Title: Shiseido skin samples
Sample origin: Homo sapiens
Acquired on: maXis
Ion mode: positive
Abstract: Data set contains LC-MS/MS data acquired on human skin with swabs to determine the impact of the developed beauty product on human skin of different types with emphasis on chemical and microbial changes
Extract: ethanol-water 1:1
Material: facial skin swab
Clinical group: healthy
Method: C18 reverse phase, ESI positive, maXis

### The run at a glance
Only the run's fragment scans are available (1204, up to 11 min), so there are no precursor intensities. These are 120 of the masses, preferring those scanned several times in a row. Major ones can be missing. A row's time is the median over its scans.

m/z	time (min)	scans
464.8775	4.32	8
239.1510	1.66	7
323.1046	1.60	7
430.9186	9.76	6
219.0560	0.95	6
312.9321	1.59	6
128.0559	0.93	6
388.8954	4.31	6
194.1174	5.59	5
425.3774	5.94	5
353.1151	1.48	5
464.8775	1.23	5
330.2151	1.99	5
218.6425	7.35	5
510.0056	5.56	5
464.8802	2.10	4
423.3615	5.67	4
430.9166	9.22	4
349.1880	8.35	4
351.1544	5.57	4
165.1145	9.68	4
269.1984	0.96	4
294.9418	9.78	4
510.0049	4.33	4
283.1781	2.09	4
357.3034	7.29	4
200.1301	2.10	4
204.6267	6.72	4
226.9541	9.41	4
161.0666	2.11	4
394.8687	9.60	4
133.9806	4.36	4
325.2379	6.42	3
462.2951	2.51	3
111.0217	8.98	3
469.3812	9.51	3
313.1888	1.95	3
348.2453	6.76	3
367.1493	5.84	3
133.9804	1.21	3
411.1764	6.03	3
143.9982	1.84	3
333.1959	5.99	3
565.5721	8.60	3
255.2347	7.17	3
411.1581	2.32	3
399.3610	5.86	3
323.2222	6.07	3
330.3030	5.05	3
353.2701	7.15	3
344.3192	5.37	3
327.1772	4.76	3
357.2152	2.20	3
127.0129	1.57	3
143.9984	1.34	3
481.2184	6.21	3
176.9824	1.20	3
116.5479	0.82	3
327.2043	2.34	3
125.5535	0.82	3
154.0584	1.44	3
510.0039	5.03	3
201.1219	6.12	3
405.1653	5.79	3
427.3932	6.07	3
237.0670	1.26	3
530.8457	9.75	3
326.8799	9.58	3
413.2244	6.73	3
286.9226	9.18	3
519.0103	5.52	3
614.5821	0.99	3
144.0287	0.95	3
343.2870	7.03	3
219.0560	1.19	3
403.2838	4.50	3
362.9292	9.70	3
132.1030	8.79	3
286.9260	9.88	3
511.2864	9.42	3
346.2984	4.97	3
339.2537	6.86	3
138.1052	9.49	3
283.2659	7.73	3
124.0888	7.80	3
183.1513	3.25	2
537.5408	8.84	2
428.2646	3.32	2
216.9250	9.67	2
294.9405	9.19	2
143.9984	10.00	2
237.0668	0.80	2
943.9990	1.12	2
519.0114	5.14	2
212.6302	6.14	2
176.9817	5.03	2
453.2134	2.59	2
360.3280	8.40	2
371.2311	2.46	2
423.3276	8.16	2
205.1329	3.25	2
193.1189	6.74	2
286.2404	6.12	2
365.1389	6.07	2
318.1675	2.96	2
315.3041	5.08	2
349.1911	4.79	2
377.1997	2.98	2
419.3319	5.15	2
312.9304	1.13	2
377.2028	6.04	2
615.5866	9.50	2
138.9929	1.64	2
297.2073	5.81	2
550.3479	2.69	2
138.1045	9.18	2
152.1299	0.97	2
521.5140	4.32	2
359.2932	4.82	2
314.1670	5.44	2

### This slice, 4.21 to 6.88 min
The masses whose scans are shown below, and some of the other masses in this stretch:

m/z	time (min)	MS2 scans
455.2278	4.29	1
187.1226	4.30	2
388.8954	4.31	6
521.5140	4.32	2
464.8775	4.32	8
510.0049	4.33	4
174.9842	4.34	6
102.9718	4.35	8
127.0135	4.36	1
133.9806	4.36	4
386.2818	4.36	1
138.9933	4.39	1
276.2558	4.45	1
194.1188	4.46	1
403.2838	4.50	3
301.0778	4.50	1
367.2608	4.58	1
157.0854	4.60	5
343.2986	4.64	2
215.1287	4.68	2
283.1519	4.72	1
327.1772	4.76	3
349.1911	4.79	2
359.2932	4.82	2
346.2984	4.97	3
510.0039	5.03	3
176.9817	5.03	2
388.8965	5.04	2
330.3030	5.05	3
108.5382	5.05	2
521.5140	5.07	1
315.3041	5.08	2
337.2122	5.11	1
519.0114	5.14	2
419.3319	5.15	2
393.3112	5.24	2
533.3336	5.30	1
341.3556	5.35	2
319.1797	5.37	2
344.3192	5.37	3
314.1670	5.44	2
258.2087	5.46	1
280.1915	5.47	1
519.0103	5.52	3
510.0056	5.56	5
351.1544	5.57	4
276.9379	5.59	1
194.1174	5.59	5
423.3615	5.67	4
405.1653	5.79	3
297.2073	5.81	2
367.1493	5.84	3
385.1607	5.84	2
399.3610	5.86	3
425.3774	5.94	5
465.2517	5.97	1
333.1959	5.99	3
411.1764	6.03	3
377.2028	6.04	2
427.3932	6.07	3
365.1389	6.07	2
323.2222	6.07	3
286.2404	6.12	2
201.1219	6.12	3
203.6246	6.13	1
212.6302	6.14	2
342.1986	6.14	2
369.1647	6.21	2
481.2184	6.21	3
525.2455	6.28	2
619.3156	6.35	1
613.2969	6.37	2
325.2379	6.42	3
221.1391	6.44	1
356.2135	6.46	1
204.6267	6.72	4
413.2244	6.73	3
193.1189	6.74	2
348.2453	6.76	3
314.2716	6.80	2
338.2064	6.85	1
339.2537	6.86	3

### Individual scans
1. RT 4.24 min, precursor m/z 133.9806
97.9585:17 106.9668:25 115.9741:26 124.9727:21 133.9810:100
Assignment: Likely inorganic or metal-containing ion. A better scan would help confirm this.

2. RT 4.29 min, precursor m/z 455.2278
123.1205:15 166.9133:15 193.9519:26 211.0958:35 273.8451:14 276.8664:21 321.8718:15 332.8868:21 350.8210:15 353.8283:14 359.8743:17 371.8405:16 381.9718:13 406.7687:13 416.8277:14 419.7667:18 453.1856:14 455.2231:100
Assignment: Composition C21H36NaO9+; not identified further. This ion alone may not settle the call. Much of the strong signal is not assigned to this ion.

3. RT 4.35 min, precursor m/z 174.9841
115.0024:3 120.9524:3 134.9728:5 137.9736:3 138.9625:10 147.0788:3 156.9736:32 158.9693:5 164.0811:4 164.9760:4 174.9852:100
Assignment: Likely inorganic or metal-containing ion. A better scan would help confirm this.

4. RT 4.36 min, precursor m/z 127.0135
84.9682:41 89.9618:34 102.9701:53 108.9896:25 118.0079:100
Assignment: Likely inorganic or metal-containing ion. A better scan would help confirm this.

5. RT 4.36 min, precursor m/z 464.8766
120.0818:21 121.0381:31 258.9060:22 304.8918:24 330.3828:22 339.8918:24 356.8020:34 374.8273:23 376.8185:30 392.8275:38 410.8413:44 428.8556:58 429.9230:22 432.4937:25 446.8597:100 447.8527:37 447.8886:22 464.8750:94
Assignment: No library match. No confident formula. Precursor loses NH3 to 447.8527, 2 H2O to 428.8556, 3 H2O to 410.8413.

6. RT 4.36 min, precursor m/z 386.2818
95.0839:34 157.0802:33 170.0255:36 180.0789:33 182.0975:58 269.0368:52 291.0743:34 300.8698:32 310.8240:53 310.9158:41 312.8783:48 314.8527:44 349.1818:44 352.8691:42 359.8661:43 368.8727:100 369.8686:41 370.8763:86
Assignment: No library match. No confident formula.

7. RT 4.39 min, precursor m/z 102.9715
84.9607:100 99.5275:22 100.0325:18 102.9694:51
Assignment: Likely inorganic or metal-containing ion.

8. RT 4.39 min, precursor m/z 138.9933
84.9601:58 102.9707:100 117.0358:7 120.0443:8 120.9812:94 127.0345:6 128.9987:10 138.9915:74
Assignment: Likely calcium adduct ion: CaCH7O5+.

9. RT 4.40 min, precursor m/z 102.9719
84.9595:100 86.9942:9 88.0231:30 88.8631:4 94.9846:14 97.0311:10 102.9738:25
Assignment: Likely inorganic or metal-containing ion. A better scan would help confirm this.

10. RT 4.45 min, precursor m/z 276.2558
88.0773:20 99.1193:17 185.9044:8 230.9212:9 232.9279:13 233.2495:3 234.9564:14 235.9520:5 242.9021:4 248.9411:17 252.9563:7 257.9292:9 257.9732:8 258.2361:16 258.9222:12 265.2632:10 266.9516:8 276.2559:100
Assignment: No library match. No confident formula. Precursor loses HNCO to 233.2495. By mass alone: 88.0773 C4H10NO+.

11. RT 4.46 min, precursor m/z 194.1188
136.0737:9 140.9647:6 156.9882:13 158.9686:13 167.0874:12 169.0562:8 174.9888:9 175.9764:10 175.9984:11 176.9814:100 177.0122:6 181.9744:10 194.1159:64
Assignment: Tentative composition C11H16NO2+. A better scan would help confirm this. Much of the strong signal is not assigned to this ion.

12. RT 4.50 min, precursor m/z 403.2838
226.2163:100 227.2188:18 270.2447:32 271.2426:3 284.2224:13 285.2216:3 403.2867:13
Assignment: Tentative composition C20H39N2O6+. Class: Carboxylic acids and derivatives.
Chance of each structure for C20H38N2O6 [M+H]+: CCCCCCCCCCCC(=O)N(CCO)CCN(CC(=O)O)CC(=O)O (0.28) | CCCCCCCCCCCC(=O)NCCN(CCOCC(=O)O)CC(=O)O (0.10) | other (0.62)
Peak formulas, by exact mass: m/z 226.2163 C14H28NO+ loss of C6H11NO5 | m/z 270.2447 C16H32NO2+ loss of C4H7NO4 | m/z 284.2224 C16H30NO3+ loss of C4H9NO3

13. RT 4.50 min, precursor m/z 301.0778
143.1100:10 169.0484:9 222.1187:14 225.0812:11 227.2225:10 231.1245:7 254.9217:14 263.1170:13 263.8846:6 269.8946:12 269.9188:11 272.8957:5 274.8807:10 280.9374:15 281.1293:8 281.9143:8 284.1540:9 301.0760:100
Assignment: Tentative composition C18H15NaOP+. This ion alone may not settle the call.

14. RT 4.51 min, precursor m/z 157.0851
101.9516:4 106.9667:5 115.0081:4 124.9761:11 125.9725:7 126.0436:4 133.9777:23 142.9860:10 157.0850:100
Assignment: Tentative composition C6H14NaO3+. A better scan would help confirm this.

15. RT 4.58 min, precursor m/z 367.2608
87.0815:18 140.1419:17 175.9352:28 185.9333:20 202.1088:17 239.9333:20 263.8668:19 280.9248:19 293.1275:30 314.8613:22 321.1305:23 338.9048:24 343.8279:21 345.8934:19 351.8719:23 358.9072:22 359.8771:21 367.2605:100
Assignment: Tentative composition C18H36N2NaO4+. This ion alone may not settle the call. Much of the strong signal is not assigned to this ion.

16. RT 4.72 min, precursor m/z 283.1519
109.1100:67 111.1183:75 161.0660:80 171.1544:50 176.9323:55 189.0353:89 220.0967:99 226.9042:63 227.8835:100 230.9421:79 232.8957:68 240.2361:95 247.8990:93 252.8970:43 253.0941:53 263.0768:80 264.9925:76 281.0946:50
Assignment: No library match. No confident formula. By mass alone: 111.1183 C8H15+.

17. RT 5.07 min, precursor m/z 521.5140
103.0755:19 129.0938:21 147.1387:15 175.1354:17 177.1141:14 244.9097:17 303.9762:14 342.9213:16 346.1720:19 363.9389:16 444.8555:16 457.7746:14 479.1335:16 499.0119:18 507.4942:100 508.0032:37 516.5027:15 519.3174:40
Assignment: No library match. No confident formula. By mass alone: 147.1387 C8H19O2+.

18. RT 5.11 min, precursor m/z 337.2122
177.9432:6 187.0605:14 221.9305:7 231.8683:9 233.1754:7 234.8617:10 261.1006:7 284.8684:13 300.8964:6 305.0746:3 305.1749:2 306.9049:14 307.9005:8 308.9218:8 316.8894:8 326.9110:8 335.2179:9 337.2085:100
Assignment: Composition C16H30N2NaO4+; not identified further. This ion alone may not settle the call.

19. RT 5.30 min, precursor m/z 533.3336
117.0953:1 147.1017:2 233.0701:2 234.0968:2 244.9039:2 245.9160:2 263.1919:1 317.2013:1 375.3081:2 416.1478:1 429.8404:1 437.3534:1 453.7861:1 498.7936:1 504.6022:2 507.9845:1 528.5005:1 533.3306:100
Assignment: Tentative composition C25H50NaO10+. This ion alone may not settle the call.

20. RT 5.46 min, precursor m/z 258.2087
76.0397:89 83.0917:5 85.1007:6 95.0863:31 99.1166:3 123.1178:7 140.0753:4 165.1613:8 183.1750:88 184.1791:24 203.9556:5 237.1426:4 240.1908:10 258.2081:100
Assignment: [M+H]+ of C14H27NO3; probably N-Lauroylglycine, CCCCCCCCCCCC(=O)NCC(=O)O or a near isomer. Class: Carboxylic acids and derivatives.
Peak formulas, by exact mass: m/z 76.0397 C2H6NO2+ loss of C12H22O | m/z 85.1007 C6H13+ loss of C8H15NO3 | m/z 95.0863 C7H11+ loss of C7H17NO3 | m/z 123.1178 C9H15+ loss of C5H13NO3 | m/z 183.1750 C12H23O+ loss of C2H5NO2 | m/z 258.2081 C14H28NO3+ (precursor)

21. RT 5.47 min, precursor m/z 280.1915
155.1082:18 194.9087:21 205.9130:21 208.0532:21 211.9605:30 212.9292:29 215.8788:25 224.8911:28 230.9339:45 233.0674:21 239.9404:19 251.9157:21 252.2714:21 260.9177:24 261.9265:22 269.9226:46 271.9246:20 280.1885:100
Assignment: Elutes with scan 20, and the two masses fit one molecule, C14H27NO3, as [M+H]+ there and [M+Na]+ here. So this ion is probably C14H27NNaO3+.

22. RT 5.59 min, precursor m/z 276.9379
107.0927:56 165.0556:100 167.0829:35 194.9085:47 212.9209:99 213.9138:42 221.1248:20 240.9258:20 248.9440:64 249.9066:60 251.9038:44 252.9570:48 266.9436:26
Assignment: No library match. No confident formula. Precursor loses CO to 248.9440, CH2O2 + H2O to 212.9209.

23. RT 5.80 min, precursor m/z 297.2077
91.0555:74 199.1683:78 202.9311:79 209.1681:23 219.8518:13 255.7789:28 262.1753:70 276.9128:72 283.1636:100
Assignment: Tentative composition C15H30NaO4+. This ion alone may not settle the call.

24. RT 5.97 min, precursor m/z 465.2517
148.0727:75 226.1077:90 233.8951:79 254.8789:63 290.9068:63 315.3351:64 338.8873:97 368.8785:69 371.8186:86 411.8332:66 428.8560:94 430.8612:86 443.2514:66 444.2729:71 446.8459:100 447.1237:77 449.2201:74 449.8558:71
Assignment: Tentative composition C20H42NaO8S+. This ion alone may not settle the call.

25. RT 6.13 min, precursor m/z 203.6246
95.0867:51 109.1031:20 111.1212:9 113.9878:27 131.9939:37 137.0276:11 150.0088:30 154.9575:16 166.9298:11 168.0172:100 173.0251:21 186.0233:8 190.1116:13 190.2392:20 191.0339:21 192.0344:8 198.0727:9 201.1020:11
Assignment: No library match. No confident formula.

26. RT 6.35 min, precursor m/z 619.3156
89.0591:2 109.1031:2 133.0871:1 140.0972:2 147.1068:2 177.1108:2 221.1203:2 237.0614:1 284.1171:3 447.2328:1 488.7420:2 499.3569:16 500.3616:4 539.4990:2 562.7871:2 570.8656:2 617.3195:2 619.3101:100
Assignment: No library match. No confident formula. By mass alone: 109.1031 C8H13+, 89.0591 C4H9O2+.

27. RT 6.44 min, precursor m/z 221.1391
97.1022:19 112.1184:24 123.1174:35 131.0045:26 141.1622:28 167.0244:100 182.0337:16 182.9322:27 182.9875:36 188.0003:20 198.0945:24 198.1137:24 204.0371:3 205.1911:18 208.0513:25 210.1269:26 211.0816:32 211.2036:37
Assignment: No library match. No confident formula. By mass alone: 141.1622 C10H21+, 97.1022 C7H13+.

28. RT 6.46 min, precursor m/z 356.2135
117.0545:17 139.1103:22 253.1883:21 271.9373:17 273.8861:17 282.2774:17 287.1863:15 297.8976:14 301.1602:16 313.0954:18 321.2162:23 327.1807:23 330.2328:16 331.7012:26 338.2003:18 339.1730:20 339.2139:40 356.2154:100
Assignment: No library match. No confident formula. Precursor loses H2O to 338.2003. By mass alone: 117.0545 C5H9O3+.

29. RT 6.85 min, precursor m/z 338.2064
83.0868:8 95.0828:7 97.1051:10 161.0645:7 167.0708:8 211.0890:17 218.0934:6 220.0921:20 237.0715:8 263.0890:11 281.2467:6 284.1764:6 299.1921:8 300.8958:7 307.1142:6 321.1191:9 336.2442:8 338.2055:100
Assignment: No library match. No confident formula. Precursor loses 3 H2O to 284.1764. By mass alone: 83.0868 C6H11+.

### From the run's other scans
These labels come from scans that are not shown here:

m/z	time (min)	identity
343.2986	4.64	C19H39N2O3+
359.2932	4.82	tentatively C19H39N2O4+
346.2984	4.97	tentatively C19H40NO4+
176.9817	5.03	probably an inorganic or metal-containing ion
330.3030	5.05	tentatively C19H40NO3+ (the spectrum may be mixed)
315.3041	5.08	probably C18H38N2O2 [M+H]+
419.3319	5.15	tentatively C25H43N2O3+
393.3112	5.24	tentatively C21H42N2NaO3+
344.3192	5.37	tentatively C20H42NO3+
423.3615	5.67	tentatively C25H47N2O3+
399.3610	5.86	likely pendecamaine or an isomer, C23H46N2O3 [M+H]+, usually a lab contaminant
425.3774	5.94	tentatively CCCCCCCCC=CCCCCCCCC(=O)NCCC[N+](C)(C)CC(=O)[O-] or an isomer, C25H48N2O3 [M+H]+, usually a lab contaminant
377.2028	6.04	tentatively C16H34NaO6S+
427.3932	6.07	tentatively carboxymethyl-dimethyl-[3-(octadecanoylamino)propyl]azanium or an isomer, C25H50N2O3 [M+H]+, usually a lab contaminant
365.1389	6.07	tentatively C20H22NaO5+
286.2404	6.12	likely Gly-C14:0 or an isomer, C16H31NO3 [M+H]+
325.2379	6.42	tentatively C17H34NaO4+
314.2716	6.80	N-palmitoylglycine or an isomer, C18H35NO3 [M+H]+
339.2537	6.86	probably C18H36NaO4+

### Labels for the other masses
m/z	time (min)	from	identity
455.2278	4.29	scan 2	probably C21H36NaO9+ (the spectrum may be mixed)
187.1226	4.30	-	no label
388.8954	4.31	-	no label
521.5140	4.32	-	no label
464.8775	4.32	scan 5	no label
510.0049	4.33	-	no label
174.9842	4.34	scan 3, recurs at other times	probably an inorganic or metal-containing ion (perhaps background, or a peak's tail)
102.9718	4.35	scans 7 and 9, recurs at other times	probably an inorganic or metal-containing ion (perhaps background, or a peak's tail)
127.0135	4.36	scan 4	probably an inorganic or metal-containing ion
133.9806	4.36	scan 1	probably an inorganic or metal-containing ion
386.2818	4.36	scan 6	no label
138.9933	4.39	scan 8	probably a calcium adduct ion
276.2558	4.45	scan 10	no label
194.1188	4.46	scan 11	tentatively C11H16NO2+ (the spectrum may be mixed)
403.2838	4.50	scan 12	tentatively C20H39N2O6+
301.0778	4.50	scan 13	tentatively C18H15NaOP+
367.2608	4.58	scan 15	tentatively C18H36N2NaO4+ (the spectrum may be mixed)
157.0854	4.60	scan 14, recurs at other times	tentatively C6H14NaO3+ (perhaps background, or a peak's tail)
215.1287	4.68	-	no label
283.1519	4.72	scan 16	no label
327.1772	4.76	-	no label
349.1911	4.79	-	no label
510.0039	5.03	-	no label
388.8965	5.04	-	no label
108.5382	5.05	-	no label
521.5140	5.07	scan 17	no label
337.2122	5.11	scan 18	probably C16H30N2NaO4+
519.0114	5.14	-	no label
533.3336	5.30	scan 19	tentatively C25H50NaO10+
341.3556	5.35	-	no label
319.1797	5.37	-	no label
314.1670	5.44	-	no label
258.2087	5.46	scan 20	likely N-Lauroylglycine or an isomer, C14H27NO3 [M+H]+
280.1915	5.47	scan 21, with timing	probably [M+Na]+ of the molecule that gives 258.2087 (likely N-Lauroylglycine or an isomer)
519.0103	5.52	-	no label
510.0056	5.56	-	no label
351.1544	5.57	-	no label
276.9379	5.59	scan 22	no label
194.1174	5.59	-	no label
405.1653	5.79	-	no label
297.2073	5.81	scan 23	tentatively C15H30NaO4+
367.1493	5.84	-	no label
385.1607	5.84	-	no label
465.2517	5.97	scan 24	tentatively C20H42NaO8S+
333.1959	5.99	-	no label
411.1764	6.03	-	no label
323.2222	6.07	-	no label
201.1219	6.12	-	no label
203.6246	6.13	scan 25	no label
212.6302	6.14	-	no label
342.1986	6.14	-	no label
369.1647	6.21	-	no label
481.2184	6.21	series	probably an ethoxylated polymer, one of a series 44.026 Da apart in neutral mass
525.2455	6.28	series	probably an ethoxylated polymer, one of a series 44.026 Da apart in neutral mass
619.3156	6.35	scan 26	no label
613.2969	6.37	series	probably an ethoxylated polymer, one of a series 44.026 Da apart in neutral mass
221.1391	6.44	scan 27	no label
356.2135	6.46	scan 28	no label
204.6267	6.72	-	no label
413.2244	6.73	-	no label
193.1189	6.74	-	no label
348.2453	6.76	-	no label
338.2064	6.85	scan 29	no label

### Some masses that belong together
- At 5.46 min, 2 masses probably come from one molecule, likely N-Lauroylglycine or an isomer (C14H27NO3): 258.2087 [M+H]+ and 280.1915 [M+Na]+.